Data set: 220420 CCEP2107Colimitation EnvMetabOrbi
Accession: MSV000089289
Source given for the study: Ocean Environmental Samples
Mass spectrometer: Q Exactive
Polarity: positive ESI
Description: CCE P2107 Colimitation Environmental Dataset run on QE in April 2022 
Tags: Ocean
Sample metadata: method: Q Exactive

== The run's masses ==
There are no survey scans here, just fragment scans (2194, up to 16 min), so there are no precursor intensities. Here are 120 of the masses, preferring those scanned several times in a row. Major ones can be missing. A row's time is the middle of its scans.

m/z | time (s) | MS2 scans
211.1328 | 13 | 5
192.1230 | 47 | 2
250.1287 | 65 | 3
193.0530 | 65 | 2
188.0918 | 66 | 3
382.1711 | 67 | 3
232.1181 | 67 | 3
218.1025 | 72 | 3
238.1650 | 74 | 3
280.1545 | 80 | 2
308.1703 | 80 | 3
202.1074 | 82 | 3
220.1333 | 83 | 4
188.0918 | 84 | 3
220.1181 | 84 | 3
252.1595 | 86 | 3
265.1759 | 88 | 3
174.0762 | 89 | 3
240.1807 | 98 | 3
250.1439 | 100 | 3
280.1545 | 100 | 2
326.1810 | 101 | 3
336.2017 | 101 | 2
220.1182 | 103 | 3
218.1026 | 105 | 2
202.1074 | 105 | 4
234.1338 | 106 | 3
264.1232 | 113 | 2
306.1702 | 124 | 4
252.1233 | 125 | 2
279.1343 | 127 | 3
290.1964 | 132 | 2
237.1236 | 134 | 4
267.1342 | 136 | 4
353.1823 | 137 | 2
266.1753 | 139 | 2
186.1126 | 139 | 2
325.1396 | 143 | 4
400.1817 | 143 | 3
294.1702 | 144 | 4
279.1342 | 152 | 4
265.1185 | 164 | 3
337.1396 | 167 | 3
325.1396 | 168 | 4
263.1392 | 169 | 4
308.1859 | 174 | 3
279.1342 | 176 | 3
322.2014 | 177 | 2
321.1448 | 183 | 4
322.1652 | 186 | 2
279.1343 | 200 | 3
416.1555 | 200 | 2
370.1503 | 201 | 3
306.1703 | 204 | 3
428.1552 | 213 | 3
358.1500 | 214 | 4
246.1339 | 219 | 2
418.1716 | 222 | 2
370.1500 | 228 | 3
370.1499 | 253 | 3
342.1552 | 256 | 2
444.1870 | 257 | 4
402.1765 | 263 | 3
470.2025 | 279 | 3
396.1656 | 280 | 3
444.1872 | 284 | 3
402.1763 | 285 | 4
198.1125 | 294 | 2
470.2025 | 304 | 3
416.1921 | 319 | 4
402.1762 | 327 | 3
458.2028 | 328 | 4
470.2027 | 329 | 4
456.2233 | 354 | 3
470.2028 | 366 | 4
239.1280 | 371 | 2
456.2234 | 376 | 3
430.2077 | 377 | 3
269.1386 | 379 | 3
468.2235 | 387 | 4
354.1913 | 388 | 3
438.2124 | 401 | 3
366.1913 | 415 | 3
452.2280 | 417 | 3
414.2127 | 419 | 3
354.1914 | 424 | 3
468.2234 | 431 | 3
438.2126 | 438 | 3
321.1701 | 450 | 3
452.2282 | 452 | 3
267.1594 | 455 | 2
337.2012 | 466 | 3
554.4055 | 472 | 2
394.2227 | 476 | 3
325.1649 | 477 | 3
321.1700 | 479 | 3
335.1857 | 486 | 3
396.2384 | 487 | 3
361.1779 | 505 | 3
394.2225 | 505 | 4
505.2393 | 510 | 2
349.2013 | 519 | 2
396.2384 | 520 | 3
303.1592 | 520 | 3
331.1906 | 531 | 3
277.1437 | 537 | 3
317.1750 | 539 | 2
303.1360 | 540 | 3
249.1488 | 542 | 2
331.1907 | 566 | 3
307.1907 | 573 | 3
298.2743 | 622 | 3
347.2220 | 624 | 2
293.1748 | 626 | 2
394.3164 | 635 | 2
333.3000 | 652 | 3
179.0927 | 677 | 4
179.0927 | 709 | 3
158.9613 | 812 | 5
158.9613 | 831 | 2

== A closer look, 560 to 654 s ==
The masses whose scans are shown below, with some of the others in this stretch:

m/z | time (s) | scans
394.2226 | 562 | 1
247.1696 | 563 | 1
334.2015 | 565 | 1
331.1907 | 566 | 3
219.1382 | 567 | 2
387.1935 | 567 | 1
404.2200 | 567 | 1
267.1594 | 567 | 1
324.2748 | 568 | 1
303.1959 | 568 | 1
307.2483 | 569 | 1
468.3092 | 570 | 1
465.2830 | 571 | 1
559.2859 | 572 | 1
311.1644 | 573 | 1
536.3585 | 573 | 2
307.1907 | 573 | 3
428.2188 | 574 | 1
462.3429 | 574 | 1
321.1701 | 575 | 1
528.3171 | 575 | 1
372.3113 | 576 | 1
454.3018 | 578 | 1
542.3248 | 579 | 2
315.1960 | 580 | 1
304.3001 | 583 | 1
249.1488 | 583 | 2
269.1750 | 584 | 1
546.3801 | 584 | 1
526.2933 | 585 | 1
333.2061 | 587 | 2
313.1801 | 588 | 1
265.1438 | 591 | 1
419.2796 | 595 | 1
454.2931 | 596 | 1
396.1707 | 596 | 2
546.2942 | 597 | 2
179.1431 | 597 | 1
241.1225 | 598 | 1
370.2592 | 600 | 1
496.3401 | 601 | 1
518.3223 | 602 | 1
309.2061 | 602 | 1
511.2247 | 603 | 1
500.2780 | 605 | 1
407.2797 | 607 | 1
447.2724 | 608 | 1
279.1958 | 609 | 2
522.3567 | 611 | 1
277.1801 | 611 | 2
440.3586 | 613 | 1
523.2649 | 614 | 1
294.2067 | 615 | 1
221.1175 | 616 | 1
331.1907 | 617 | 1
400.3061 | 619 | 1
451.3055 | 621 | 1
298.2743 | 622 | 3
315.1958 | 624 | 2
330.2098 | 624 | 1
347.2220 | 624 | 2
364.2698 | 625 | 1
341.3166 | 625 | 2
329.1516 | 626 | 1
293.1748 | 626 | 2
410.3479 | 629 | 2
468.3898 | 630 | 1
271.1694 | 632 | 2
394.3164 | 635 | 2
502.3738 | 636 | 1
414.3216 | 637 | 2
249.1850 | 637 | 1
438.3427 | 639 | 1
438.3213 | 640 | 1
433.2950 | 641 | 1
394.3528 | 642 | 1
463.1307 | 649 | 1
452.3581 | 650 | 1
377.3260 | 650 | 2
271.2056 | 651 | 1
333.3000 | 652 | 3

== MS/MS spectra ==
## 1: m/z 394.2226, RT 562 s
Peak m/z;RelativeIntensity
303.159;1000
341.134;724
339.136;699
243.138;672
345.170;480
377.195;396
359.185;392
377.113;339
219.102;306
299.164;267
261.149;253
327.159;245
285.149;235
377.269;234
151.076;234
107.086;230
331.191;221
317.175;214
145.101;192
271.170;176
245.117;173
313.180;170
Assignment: Tentative composition C21H32NO6+. (p = 0.87).
Fragment ions: 377.195: C21H29O6+ loss of NH3 | 359.185: C21H27O5+ loss of H2O + NH3 | 345.170: C20H25O5+ | 331.191: C20H27O4+ loss of CH5NO2 | 327.159: C20H23O4+ | 317.175: C19H25O4+ loss of C2H7NO2 | 313.180: C20H25O3+ | 303.159: C18H23O4+ loss of C3H9NO2 | 299.164: C19H23O3+ | 285.149: C18H21O3+ | 271.170: C18H23O2+ loss of C3H9NO4 | 261.149: C16H21O3+ loss of C5H11NO3 | 245.117: C15H17O3+ loss of C6H15NO3 | 243.138: C16H19O2+ loss of C5H13NO4 | 219.102: C13H15O3+ loss of C8H17NO3 | 151.076: C9H11O2+ | 145.101: C11H13+ | 107.086: C8H11+

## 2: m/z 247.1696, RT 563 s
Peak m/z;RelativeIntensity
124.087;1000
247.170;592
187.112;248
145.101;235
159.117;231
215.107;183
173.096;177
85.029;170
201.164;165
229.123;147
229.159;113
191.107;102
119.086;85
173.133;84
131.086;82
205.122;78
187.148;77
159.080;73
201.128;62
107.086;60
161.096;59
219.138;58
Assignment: Ion formula C16H23O2+; adduct and structure open. (p = 0.99).
Fragment ions: 247.170: C16H23O2+ (precursor) | 229.159: C16H21O+ loss of H2O | 219.138: C14H19O2+ loss of C2H4 | 205.122: C13H17O2+ loss of C3H6 | 201.164: C15H21+ loss of CH2O2 | 201.128: C14H17O+ loss of C2H6O | 191.107: C12H15O2+ loss of C4H8 | 187.148: C14H19+ loss of C2H4O2 | 187.112: C13H15O+ loss of C3H8O | 173.133: C13H17+ loss of C3H6O2 | 173.096: C12H13O+ loss of C4H10O | 161.096: C11H13O+ loss of C5H10O | 159.117: C12H15+ loss of C4H8O2 | 159.080: C11H11O+ loss of C5H12O | 145.101: C11H13+ loss of C5H10O2 | 131.086: C10H11+ loss of C6H12O2 | 119.086: C9H11+ loss of C7H12O2 | 107.086: C8H11+ loss of C8H12O2 | 85.029: C4H5O2+ loss of C12H18

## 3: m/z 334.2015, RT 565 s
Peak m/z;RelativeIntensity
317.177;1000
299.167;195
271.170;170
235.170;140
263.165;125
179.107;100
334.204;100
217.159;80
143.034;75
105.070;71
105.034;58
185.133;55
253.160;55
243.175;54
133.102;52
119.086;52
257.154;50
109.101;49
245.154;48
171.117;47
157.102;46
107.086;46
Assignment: C19H28NO4+; most likely C19H24O4 as [M+NH4]+. No structure assigned.

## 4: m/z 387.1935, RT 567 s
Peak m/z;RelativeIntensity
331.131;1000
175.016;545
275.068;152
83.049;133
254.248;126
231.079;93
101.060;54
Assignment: C21H27N2O5+; most likely C21H26N2O5 as [M+H]+. No structure assigned.

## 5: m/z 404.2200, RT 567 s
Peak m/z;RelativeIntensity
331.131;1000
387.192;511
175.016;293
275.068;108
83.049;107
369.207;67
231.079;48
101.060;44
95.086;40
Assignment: Elutes with scan 4, and the two masses fit one molecule, C21H26N2O5, as [M+H]+ there and [M+NH4]+ here. Without that clue: Reads as metal adduct ion. (p = 0.57)

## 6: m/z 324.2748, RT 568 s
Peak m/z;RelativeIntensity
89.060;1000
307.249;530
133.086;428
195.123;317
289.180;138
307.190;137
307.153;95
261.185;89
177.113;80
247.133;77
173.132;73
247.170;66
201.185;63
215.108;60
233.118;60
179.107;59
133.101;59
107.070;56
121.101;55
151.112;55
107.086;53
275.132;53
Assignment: [M+NH4]+ of C16H34O5; best candidate, uncertain: CCCCCCCCOCCOCCOCCOCCO. (p = 0.65). Class: Organooxygen compounds.
Ranked candidates for C16H34O5 [M+NH4]+: CCCCCCCCOCCOCCOCCOCCO (65%) | other (35%)
Fragment ions: 307.249: C16H35O5+ loss of NH3 | 195.123: C8H19O5+ loss of C8H19N | 177.113: C8H17O4+ | 173.132: C13H17+ | 151.112: C10H15O+ | 133.101: C10H13+ | 133.086: C6H13O3+ | 121.101: C9H13+ | 107.086: C8H11+ | 107.070: C4H11O3+ | 89.060: C4H9O2+

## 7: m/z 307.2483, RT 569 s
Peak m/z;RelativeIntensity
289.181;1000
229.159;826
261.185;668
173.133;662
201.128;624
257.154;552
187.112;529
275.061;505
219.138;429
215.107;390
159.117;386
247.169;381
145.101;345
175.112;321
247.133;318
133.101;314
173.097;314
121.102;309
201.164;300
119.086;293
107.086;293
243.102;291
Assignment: Elutes with scan 6, and together they fit one molecule, C16H34O5, as [M+NH4]+ there and [M+H]+ here. That would make the ion C16H35O5+.

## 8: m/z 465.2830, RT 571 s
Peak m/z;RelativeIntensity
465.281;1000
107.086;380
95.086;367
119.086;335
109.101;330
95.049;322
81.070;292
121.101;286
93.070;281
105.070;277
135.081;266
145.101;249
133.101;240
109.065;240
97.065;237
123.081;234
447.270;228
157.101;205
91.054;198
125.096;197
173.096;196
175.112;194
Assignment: C24H42NaO7+; most likely C24H42O7 as [M+Na]+. No structure assigned. A better scan would help confirm this. (p = 0.86).
Fragment ions: 465.281: C24H42NaO7+ (precursor) | 175.112: C12H15O+ | 173.096: C12H13O+ | 157.101: C12H13+ | 145.101: C11H13+ | 135.081: C9H11O+ | 133.101: C10H13+ | 125.096: C8H13O+ | 123.081: C8H11O+ | 121.101: C9H13+ | 119.086: C9H11+ | 109.101: C8H13+ | 109.065: C7H9O+ | 107.086: C8H11+ | 105.070: C8H9+ | 97.065: C6H9O+ | 95.086: C7H11+ | 95.049: C6H7O+ | 93.070: C7H9+ | 91.054: C7H7+ | 81.070: C6H9+

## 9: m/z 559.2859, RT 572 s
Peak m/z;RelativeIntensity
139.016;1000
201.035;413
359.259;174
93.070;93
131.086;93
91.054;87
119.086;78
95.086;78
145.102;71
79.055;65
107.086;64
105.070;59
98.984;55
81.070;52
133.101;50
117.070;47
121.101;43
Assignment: Tentative composition C28H48O7PS+. (p = 0.85).
Fragment ions: 359.259: C23H35O3+ | 145.102: C11H13+ | 139.016: C3H8O4P+ | 133.101: C10H13+ | 131.086: C10H11+ | 121.101: C9H13+ | 119.086: C9H11+ | 117.070: C9H9+ | 107.086: C8H11+ | 105.070: C8H9+ | 98.984: H4O4P+ | 95.086: C7H11+ | 93.070: C7H9+ | 91.054: C7H7+ | 81.070: C6H9+ | 79.055: C6H7+

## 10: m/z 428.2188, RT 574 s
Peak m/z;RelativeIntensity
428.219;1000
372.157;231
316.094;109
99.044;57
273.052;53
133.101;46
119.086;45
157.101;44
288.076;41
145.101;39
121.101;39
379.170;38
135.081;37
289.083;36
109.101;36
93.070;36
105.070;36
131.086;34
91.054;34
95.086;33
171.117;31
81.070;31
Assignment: Reads as metal adduct ion. (p = 0.66)

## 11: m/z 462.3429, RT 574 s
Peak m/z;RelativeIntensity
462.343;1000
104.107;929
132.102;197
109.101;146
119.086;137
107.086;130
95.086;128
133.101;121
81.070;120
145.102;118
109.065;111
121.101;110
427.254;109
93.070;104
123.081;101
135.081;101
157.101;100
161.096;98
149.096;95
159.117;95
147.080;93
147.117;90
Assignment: Tentatively LDGCC 14:0, CCCCCCCCCCCCCC(=O)OCC(O)COC(OCC[N+](C)(C)C)C(=O)[O-] or a related isomer (C24H47NO7, [M+H]+). A better scan would help confirm this. (p = 0.59).
Fragment ions: 462.343: C24H48NO7+ (precursor) | 161.096: C11H13O+ | 159.117: C12H15+ | 157.101: C12H13+ | 149.096: C10H13O+ | 147.117: C11H15+ | 147.080: C10H11O+ | 145.102: C11H13+ | 135.081: C9H11O+ | 133.101: C10H13+ | 132.102: C6H14NO2+ | 123.081: C8H11O+ | 121.101: C9H13+ | 119.086: C9H11+ | 109.101: C8H13+ | 109.065: C7H9O+ | 107.086: C8H11+ | 104.107: C5H14NO+ | 95.086: C7H11+ | 93.070: C7H9+ | 81.070: C6H9+

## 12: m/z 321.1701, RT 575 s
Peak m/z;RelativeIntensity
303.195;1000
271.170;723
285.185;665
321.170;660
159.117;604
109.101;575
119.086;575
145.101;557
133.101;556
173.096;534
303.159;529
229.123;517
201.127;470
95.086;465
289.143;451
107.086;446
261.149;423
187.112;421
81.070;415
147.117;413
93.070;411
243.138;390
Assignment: Ion formula C18H25O5+; adduct and structure open. (p = 1.00).
Fragment ions: 321.170: C18H25O5+ (precursor) | 303.159: C18H23O4+ loss of H2O | 289.143: C17H21O4+ loss of CH4O | 261.149: C16H21O3+ loss of C2H4O2 | 243.138: C16H19O2+ loss of C2H6O3 | 229.123: C15H17O2+ loss of C3H8O3 | 201.127: C14H17O+ loss of C4H8O4 | 187.112: C13H15O+ loss of C5H10O4 | 173.096: C12H13O+ loss of C6H12O4 | 159.117: C12H15+ loss of C6H10O5 | 147.117: C11H15+ loss of C7H10O5 | 145.101: C11H13+ loss of C7H12O5 | 133.101: C10H13+ loss of C8H12O5 | 119.086: C9H11+ | 109.101: C8H13+ | 107.086: C8H11+ | 95.086: C7H11+ | 93.070: C7H9+ | 81.070: C6H9+

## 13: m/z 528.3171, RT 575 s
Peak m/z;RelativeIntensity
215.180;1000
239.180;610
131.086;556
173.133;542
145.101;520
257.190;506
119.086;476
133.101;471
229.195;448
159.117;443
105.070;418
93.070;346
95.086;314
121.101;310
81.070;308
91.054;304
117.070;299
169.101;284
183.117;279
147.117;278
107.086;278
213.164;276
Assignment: Tentative composition C27H46NO9+. (p = 0.60).
Fragment ions: 257.190: C18H25O+ | 239.180: C18H23+ | 229.195: C17H25+ | 215.180: C16H23+ | 213.164: C16H21+ | 183.117: C14H15+ | 173.133: C13H17+ | 169.101: C13H13+ | 159.117: C12H15+ | 147.117: C11H15+ | 145.101: C11H13+ | 133.101: C10H13+ | 131.086: C10H11+ | 121.101: C9H13+ | 119.086: C9H11+ | 117.070: C9H9+ | 107.086: C8H11+ | 105.070: C8H9+ | 95.086: C7H11+ | 93.070: C7H9+ | 91.054: C7H7+ | 81.070: C6H9+

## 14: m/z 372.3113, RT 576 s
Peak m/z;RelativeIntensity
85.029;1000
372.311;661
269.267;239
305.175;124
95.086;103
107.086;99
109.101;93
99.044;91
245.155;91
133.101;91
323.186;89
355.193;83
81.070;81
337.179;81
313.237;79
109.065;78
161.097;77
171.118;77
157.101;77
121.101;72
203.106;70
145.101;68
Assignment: Tentative composition C21H42NO4+. (p = 0.81).
Fragment ions: 372.311: C21H42NO4+ (precursor) | 313.237: C18H33O4+ loss of C3H9N | 171.118: C13H15+ | 161.097: C11H13O+ | 157.101: C12H13+ | 145.101: C11H13+ | 133.101: C10H13+ | 121.101: C9H13+ | 109.101: C8H13+ | 109.065: C7H9O+ | 107.086: C8H11+ | 99.044: C5H7O2+ | 95.086: C7H11+ | 85.029: C4H5O2+ | 81.070: C6H9+

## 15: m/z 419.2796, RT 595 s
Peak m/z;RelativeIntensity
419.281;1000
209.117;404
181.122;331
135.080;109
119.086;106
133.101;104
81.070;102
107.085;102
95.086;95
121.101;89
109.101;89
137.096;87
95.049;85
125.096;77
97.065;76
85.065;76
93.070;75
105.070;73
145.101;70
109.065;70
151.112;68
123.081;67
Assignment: Ion formula C25H39O5+; adduct and structure open. (p = 1.00).
Fragment ions: 419.281: C25H39O5+ (precursor) | 209.117: C12H17O3+ | 181.122: C11H17O2+ | 151.112: C10H15O+ | 145.101: C11H13+ | 137.096: C9H13O+ | 135.080: C9H11O+ | 133.101: C10H13+ | 125.096: C8H13O+ | 123.081: C8H11O+ | 121.101: C9H13+ | 119.086: C9H11+ | 109.101: C8H13+ | 109.065: C7H9O+ | 107.085: C8H11+ | 105.070: C8H9+ | 97.065: C6H9O+ | 95.086: C7H11+ | 95.049: C6H7O+ | 93.070: C7H9+ | 85.065: C5H9O+ | 81.070: C6H9+

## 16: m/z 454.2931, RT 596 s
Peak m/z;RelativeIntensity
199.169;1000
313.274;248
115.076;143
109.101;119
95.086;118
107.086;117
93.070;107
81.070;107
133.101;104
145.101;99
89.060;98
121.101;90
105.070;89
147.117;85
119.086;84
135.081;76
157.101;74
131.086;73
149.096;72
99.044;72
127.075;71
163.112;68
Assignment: Ion formula C21H45NO7P+; adduct and structure open. (p = 0.98). Class: Glycerophospholipids. A better scan would help confirm this.
Fragment ions: 313.274: C19H37O3+ loss of C2H8NO4P | 199.169: C12H23O2+ | 163.112: C11H15O+ | 157.101: C12H13+ | 149.096: C10H13O+ | 147.117: C11H15+ | 145.101: C11H13+ | 135.081: C9H11O+ | 133.101: C10H13+ | 131.086: C10H11+ | 127.075: C7H11O2+ | 121.101: C9H13+ | 119.086: C9H11+ | 115.076: C6H11O2+ | 109.101: C8H13+ | 107.086: C8H11+ | 105.070: C8H9+ | 99.044: C5H7O2+ | 95.086: C7H11+ | 93.070: C7H9+ | 89.060: C4H9O2+ | 81.070: C6H9+

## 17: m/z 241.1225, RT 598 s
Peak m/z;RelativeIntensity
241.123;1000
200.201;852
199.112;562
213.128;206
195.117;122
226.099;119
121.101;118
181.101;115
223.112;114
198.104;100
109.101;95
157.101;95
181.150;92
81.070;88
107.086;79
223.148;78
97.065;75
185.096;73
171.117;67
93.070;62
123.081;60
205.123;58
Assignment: Ion formula C16H17O2+; adduct and structure open. (p = 1.00).
Fragment ions: 241.123: C16H17O2+ (precursor) | 226.099: C15H14O2+• | 223.112: C16H15O+ loss of H2O | 213.128: C15H17O+ loss of CO | 199.112: C14H15O+ loss of C2H2O | 198.104: C14H14O+• | 195.117: C15H15+ loss of CH2O2 | 185.096: C13H13O+ loss of C3H4O | 181.101: C14H13+ loss of C2H4O2 | 171.117: C13H15+ loss of C3H2O2 | 157.101: C12H13+ loss of C4H4O2 | 123.081: C8H11O+ loss of C8H6O | 121.101: C9H13+ loss of C7H4O2 | 109.101: C8H13+ loss of C8H4O2 | 107.086: C8H11+ loss of C8H6O2 | 97.065: C6H9O+ loss of C10H8O | 93.070: C7H9+ loss of C9H8O2 | 81.070: C6H9+ loss of C10H8O2

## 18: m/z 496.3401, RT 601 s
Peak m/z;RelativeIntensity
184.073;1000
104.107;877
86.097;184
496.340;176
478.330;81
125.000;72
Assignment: Lipid: LPC 16:0 (C24H50NO7P, [M+H]+).
Fragment ions: 496.340: C24H51NO7P+ (precursor) | 478.330: C24H49NO6P+ loss of H2O | 184.073: C5H15NO4P+ | 125.000: C2H6O4P+ | 104.107: C5H14NO+ | 86.097: C5H12N+

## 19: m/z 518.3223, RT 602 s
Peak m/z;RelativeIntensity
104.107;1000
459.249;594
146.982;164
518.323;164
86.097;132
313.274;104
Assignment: Comes out with scan 18, and the two masses fit one molecule, C24H50NO7P, as [M+H]+ there and [M+Na]+ here. C24H50NO7P, seen as [M+Na]+: LPC 16:0.
Fragment ions: 518.323: C24H50NNaO7P+ (precursor) | 459.249: C21H41NaO7P+ loss of C3H9N | 313.274: C19H37O3+ | 146.982: C2H5NaO4P+ | 104.107: C5H14NO+ | 86.097: C5H12N+

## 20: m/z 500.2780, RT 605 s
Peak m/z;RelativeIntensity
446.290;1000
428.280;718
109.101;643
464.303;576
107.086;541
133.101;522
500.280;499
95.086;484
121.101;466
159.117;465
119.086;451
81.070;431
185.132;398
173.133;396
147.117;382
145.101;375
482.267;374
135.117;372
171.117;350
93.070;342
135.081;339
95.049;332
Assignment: Mass differences fit H2O to 482.267. Fragments with one fitting formula: 173.133 C13H17+, 171.117 C13H15+, 159.117 C12H15+, 147.117 C11H15+, 145.101 C11H13+, 135.117 C10H15+, 135.081 C9H11O+, 133.101 C10H13+, 121.101 C9H13+, 119.086 C9H11+, 109.101 C8H13+, 107.086 C8H11+, 95.086 C7H11+, 95.049 C6H7O+, 93.070 C7H9+, 81.070 C6H9+. Formula: undetermined. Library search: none.

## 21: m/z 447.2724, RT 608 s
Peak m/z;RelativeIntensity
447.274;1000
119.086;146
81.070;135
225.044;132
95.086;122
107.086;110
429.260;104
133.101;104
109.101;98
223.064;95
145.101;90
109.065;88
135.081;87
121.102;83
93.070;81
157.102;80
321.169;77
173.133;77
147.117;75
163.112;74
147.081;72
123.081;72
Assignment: Ion formula C24H40NaO6+; adduct and structure open. This ion alone may not settle the call. (p = 0.96).
Fragment ions: 447.274: C24H40NaO6+ (precursor) | 321.169: C18H25O5+ | 173.133: C13H17+ | 163.112: C11H15O+ | 157.102: C12H13+ | 147.117: C11H15+ | 147.081: C10H11O+ | 145.101: C11H13+ | 135.081: C9H11O+ | 133.101: C10H13+ | 123.081: C8H11O+ | 121.102: C9H13+ | 119.086: C9H11+ | 109.101: C8H13+ | 109.065: C7H9O+ | 107.086: C8H11+ | 95.086: C7H11+ | 93.070: C7H9+ | 81.070: C6H9+

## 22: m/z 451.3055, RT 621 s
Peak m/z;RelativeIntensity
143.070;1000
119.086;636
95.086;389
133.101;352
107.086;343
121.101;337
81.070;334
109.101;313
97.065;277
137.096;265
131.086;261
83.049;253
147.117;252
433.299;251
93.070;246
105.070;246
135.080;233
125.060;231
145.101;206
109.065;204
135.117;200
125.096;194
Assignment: C26H43O6+; most likely C26H42O6 as [M+H]+. No structure assigned. (p = 0.82).
Fragment ions: 147.117: C11H15+ | 145.101: C11H13+ | 143.070: C7H11O3+ | 137.096: C9H13O+ | 135.117: C10H15+ | 135.080: C9H11O+ | 133.101: C10H13+ | 131.086: C10H11+ | 125.096: C8H13O+ | 125.060: C7H9O2+ | 121.101: C9H13+ | 119.086: C9H11+ | 109.101: C8H13+ | 109.065: C7H9O+ | 107.086: C8H11+ | 105.070: C8H9+ | 97.065: C6H9O+ | 95.086: C7H11+ | 93.070: C7H9+ | 83.049: C5H7O+ | 81.070: C6H9+

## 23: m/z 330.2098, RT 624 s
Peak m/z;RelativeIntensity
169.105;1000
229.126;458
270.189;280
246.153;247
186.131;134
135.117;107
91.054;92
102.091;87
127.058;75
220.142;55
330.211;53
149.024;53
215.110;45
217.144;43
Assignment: C17H32NO3S+; most likely C17H31NO3S as [M+H]+. No structure assigned. (p = 0.91). Class: Carboxylic acids and derivatives.
Fragment ions: 330.211: C17H32NO3S+ (precursor) | 270.189: C15H28NOS+ loss of C2H4O2 | 246.153: C12H24NO2S+ loss of C5H8O | 229.126: C12H21O2S+ loss of C5H11NO | 215.110: C11H19O2S+ loss of C6H13NO | 186.131: C10H20NS+ loss of C7H12O3 | 169.105: C10H17S+ loss of C7H15NO3 | 135.117: C10H15+ loss of C7H17NO3S | 127.058: C7H11S+ | 102.091: C5H12NO+ | 91.054: C7H7+

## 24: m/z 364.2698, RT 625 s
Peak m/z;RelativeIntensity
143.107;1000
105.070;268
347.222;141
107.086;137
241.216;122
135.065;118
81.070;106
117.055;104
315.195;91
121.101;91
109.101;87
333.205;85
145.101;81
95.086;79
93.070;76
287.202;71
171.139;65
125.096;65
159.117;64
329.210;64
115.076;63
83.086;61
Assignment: C18H38NO6+; most likely C18H34O6 as [M+NH4]+. No structure assigned. (p = 0.91).
Fragment ions: 241.216: C15H29O2+ loss of C3H9NO4 | 171.139: C10H19O2+ loss of C8H19NO4 | 159.117: C12H15+ | 145.101: C11H13+ | 143.107: C8H15O2+ | 135.065: C5H11O4+ | 125.096: C8H13O+ | 121.101: C9H13+ | 117.055: C5H9O3+ | 115.076: C6H11O2+ | 109.101: C8H13+ | 107.086: C8H11+ | 105.070: C8H9+ | 95.086: C7H11+ | 93.070: C7H9+ | 83.086: C6H11+ | 81.070: C6H9+

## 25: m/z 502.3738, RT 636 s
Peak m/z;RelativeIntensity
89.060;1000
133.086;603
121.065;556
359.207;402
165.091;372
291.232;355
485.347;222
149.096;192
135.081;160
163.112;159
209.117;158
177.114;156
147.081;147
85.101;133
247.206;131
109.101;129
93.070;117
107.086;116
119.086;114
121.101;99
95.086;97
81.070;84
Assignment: Ion formula C27H52NO7+; adduct and structure open. (p = 1.00). Class: Benzene and substituted derivatives.
Fragment ions: 485.347: C27H49O7+ loss of NH3 | 359.207: C18H31O7+ loss of C9H21N | 247.206: C17H27O+ | 209.117: C12H17O3+ | 165.091: C10H13O2+ | 163.112: C11H15O+ | 149.096: C10H13O+ | 147.081: C10H11O+ | 135.081: C9H11O+ | 121.101: C9H13+ | 121.065: C8H9O+ | 119.086: C9H11+ | 109.101: C8H13+ | 107.086: C8H11+ | 95.086: C7H11+ | 93.070: C7H9+ | 85.101: C6H13+ | 81.070: C6H9+

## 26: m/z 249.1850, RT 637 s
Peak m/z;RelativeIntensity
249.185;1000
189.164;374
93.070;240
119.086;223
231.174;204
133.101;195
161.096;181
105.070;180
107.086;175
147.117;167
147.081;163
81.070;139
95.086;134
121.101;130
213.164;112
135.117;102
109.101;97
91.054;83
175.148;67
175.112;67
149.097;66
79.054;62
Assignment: Ion formula C16H25O2+; adduct and structure open. (p = 1.00).
Fragment ions: 249.185: C16H25O2+ (precursor) | 231.174: C16H23O+ loss of H2O | 213.164: C16H21+ loss of 2 H2O | 189.164: C14H21+ loss of C2H4O2 | 175.148: C13H19+ loss of C3H6O2 | 175.112: C12H15O+ loss of C4H10O | 161.096: C11H13O+ loss of C5H12O | 149.097: C10H13O+ loss of C6H12O | 147.117: C11H15+ loss of C5H10O2 | 147.081: C10H11O+ loss of C6H14O | 135.117: C10H15+ loss of C6H10O2 | 133.101: C10H13+ loss of C6H12O2 | 121.101: C9H13+ loss of C7H12O2 | 119.086: C9H11+ loss of C7H14O2 | 109.101: C8H13+ loss of C8H12O2 | 107.086: C8H11+ loss of C8H14O2 | 105.070: C8H9+ loss of C8H16O2 | 95.086: C7H11+ loss of C9H14O2 | 93.070: C7H9+ loss of C9H16O2 | 91.054: C7H7+ loss of C9H18O2 | 81.070: C6H9+ loss of C10H16O2 | 79.054: C6H7+ loss of C10H18O2

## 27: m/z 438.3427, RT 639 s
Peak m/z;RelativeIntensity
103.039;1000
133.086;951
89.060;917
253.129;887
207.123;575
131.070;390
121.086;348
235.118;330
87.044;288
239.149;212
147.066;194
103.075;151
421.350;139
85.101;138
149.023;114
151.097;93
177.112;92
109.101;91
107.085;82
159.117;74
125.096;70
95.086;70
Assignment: C22H48NO7+; most likely C22H44O7 as [M+NH4]+. No structure assigned. (p = 0.97).
Fragment ions: 253.129: C10H21O7+ loss of C12H27N | 239.149: C10H23O6+ loss of C12H25NO | 235.118: C10H19O6+ | 207.123: C9H19O5+ | 177.112: C8H17O4+ | 159.117: C12H15+ | 151.097: C6H15O4+ | 147.066: C6H11O4+ | 133.086: C6H13O3+ | 131.070: C6H11O3+ | 125.096: C8H13O+ | 121.086: C5H13O3+ | 109.101: C8H13+ | 107.085: C8H11+ | 103.075: C5H11O2+ | 103.039: C4H7O3+ | 95.086: C7H11+ | 89.060: C4H9O2+ | 87.044: C4H7O2+ | 85.101: C6H13+

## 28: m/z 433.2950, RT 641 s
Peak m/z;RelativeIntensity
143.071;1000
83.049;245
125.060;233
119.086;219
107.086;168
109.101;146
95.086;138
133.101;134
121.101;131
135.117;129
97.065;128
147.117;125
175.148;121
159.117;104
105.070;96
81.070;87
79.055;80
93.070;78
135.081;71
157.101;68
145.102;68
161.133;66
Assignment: Ion formula C26H41O5+; adduct and structure open. (p = 1.00).
Fragment ions: 175.148: C13H19+ | 161.133: C12H17+ | 159.117: C12H15+ | 157.101: C12H13+ | 147.117: C11H15+ | 145.102: C11H13+ | 143.071: C7H11O3+ | 135.117: C10H15+ | 135.081: C9H11O+ | 133.101: C10H13+ | 125.060: C7H9O2+ | 121.101: C9H13+ | 119.086: C9H11+ | 109.101: C8H13+ | 107.086: C8H11+ | 105.070: C8H9+ | 97.065: C6H9O+ | 95.086: C7H11+ | 93.070: C7H9+ | 83.049: C5H7O+ | 81.070: C6H9+ | 79.055: C6H7+

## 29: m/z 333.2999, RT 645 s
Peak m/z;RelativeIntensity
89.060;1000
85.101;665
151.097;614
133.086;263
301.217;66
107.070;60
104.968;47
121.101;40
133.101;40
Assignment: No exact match. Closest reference: Triethylene Glycol Monododecyl Ether, CCCCCCCCCCCCOCCOCCOCCO ([M+H]+ 319.2843), shifted by +14.0157 (+CH2). So [M+H]+ of C19H40O4. Treat the relationship as a lead only.
Fragment ions: 151.097: C6H15O4+ loss of C13H26 | 107.070: C4H11O3+ | 85.101: C6H13+

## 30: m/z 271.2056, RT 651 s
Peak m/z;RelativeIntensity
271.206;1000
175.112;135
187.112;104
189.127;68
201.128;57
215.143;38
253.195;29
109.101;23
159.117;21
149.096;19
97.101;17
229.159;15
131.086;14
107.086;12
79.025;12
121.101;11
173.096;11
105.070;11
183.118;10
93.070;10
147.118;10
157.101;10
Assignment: Ion formula C19H27O+; adduct and structure open. (p = 1.00).
Fragment ions: 271.206: C19H27O+ (precursor) | 253.195: C19H25+ loss of H2O | 229.159: C16H21O+ loss of C3H6 | 215.143: C15H19O+ loss of C4H8 | 201.128: C14H17O+ loss of C5H10 | 189.127: C13H17O+ loss of C6H10 | 187.112: C13H15O+ loss of C6H12 | 183.118: C14H15+ loss of C5H12O | 175.112: C12H15O+ loss of C7H12 | 173.096: C12H13O+ loss of C7H14 | 159.117: C12H15+ loss of C7H12O | 157.101: C12H13+ loss of C7H14O | 149.096: C10H13O+ loss of C9H14 | 147.118: C11H15+ loss of C8H12O | 131.086: C10H11+ loss of C9H16O | 121.101: C9H13+ loss of C10H14O | 109.101: C8H13+ loss of C11H14O | 107.086: C8H11+ loss of C11H16O | 105.070: C8H9+ loss of C11H18O | 97.101: C7H13+ loss of C12H14O | 93.070: C7H9+ loss of C12H18O

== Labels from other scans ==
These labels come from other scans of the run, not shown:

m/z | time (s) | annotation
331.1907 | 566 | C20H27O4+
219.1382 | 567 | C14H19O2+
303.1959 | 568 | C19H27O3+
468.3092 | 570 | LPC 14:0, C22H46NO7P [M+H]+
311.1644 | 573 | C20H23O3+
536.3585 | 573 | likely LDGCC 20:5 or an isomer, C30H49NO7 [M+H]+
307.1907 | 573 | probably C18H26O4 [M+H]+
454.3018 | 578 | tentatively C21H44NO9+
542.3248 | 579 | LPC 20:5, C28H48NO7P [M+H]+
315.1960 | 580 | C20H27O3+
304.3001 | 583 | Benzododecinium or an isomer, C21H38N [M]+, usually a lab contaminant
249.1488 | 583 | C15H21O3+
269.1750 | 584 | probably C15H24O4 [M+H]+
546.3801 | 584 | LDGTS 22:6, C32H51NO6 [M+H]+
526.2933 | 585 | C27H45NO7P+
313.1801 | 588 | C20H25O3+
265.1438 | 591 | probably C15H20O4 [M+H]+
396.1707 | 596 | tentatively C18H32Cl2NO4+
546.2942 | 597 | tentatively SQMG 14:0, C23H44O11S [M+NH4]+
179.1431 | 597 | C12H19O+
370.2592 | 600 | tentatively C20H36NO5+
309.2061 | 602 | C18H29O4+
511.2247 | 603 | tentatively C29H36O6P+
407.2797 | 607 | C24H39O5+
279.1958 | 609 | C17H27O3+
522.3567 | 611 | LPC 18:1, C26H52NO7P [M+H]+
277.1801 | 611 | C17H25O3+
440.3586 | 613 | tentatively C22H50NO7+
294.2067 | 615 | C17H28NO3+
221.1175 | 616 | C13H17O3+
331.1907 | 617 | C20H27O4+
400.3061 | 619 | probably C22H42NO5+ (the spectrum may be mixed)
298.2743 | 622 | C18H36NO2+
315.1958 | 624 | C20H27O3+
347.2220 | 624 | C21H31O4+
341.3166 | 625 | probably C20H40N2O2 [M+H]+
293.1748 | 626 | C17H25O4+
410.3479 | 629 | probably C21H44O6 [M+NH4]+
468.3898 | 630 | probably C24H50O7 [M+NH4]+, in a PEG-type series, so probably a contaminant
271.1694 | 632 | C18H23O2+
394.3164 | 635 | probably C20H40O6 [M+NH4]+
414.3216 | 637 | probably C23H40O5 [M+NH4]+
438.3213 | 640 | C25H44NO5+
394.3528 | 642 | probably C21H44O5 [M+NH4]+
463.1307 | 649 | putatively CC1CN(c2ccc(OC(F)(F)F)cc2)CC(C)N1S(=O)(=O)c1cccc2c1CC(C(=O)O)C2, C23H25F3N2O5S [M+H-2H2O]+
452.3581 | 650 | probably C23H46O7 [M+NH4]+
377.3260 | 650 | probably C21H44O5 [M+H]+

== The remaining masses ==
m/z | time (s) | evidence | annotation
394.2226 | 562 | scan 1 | tentatively C21H32NO6+
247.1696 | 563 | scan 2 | C16H23O2+
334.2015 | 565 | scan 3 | probably C19H24O4 [M+NH4]+
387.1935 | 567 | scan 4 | probably C21H26N2O5 [M+H]+
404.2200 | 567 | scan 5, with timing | probably [M+NH4]+ of the molecule that gives 387.1935 (C21H26N2O5)
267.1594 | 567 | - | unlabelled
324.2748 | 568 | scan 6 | tentatively CCCCCCCCOCCOCCOCCOCCO, C16H34O5 [M+NH4]+, usually a lab contaminant
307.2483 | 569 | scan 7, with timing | probably [M+H]+ of the molecule that gives 324.2748 (tentatively CCCCCCCCOCCOCCOCCOCCO), usually a lab contaminant
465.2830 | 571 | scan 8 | probably C24H42O7 [M+Na]+
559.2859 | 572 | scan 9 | tentatively C28H48O7PS+
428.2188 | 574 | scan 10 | probably a metal adduct ion
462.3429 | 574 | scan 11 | tentatively LDGCC 14:0 or an isomer, C24H47NO7 [M+H]+
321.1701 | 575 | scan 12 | C18H25O5+
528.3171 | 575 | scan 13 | tentatively C27H46NO9+
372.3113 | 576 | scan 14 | tentatively C21H42NO4+
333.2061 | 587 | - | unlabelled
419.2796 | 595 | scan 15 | C25H39O5+
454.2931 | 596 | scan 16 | probably C21H45NO7P+
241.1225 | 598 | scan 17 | C16H17O2+
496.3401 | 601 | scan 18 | LPC 16:0, C24H50NO7P [M+H]+
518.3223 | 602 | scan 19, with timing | probably [M+Na]+ of the molecule that gives 496.3401 (LPC 16:0)
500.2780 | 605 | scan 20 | unlabelled
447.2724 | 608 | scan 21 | probably C24H40NaO6+
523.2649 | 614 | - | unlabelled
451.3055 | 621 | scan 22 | probably C26H42O6 [M+H]+
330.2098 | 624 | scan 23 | probably C17H31NO3S [M+H]+
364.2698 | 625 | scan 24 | probably C18H34O6 [M+NH4]+
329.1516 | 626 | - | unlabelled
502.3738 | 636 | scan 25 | C27H52NO7+
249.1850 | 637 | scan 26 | C16H25O2+
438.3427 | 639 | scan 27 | probably C22H44O7 [M+NH4]+
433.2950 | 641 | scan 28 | C26H41O5+
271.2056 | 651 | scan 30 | C19H27O+
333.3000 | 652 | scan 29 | probably C19H40O4 [M+H]+

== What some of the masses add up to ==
- At 567 s, 2 masses probably come from one molecule, C21H26N2O5: 387.1935 [M+H]+ and 404.2200 [M+NH4]+.
- At 568 s, 2 masses probably come from one molecule, tentatively CCCCCCCCOCCOCCOCCOCCO (C16H34O5), usually a lab contaminant: 324.2748 [M+NH4]+ and 307.2483 [M+H]+.
- At 601 s, 2 masses probably come from one molecule, LPC 16:0 (C24H50NO7P): 496.3401 [M+H]+ and 518.3223 [M+Na]+.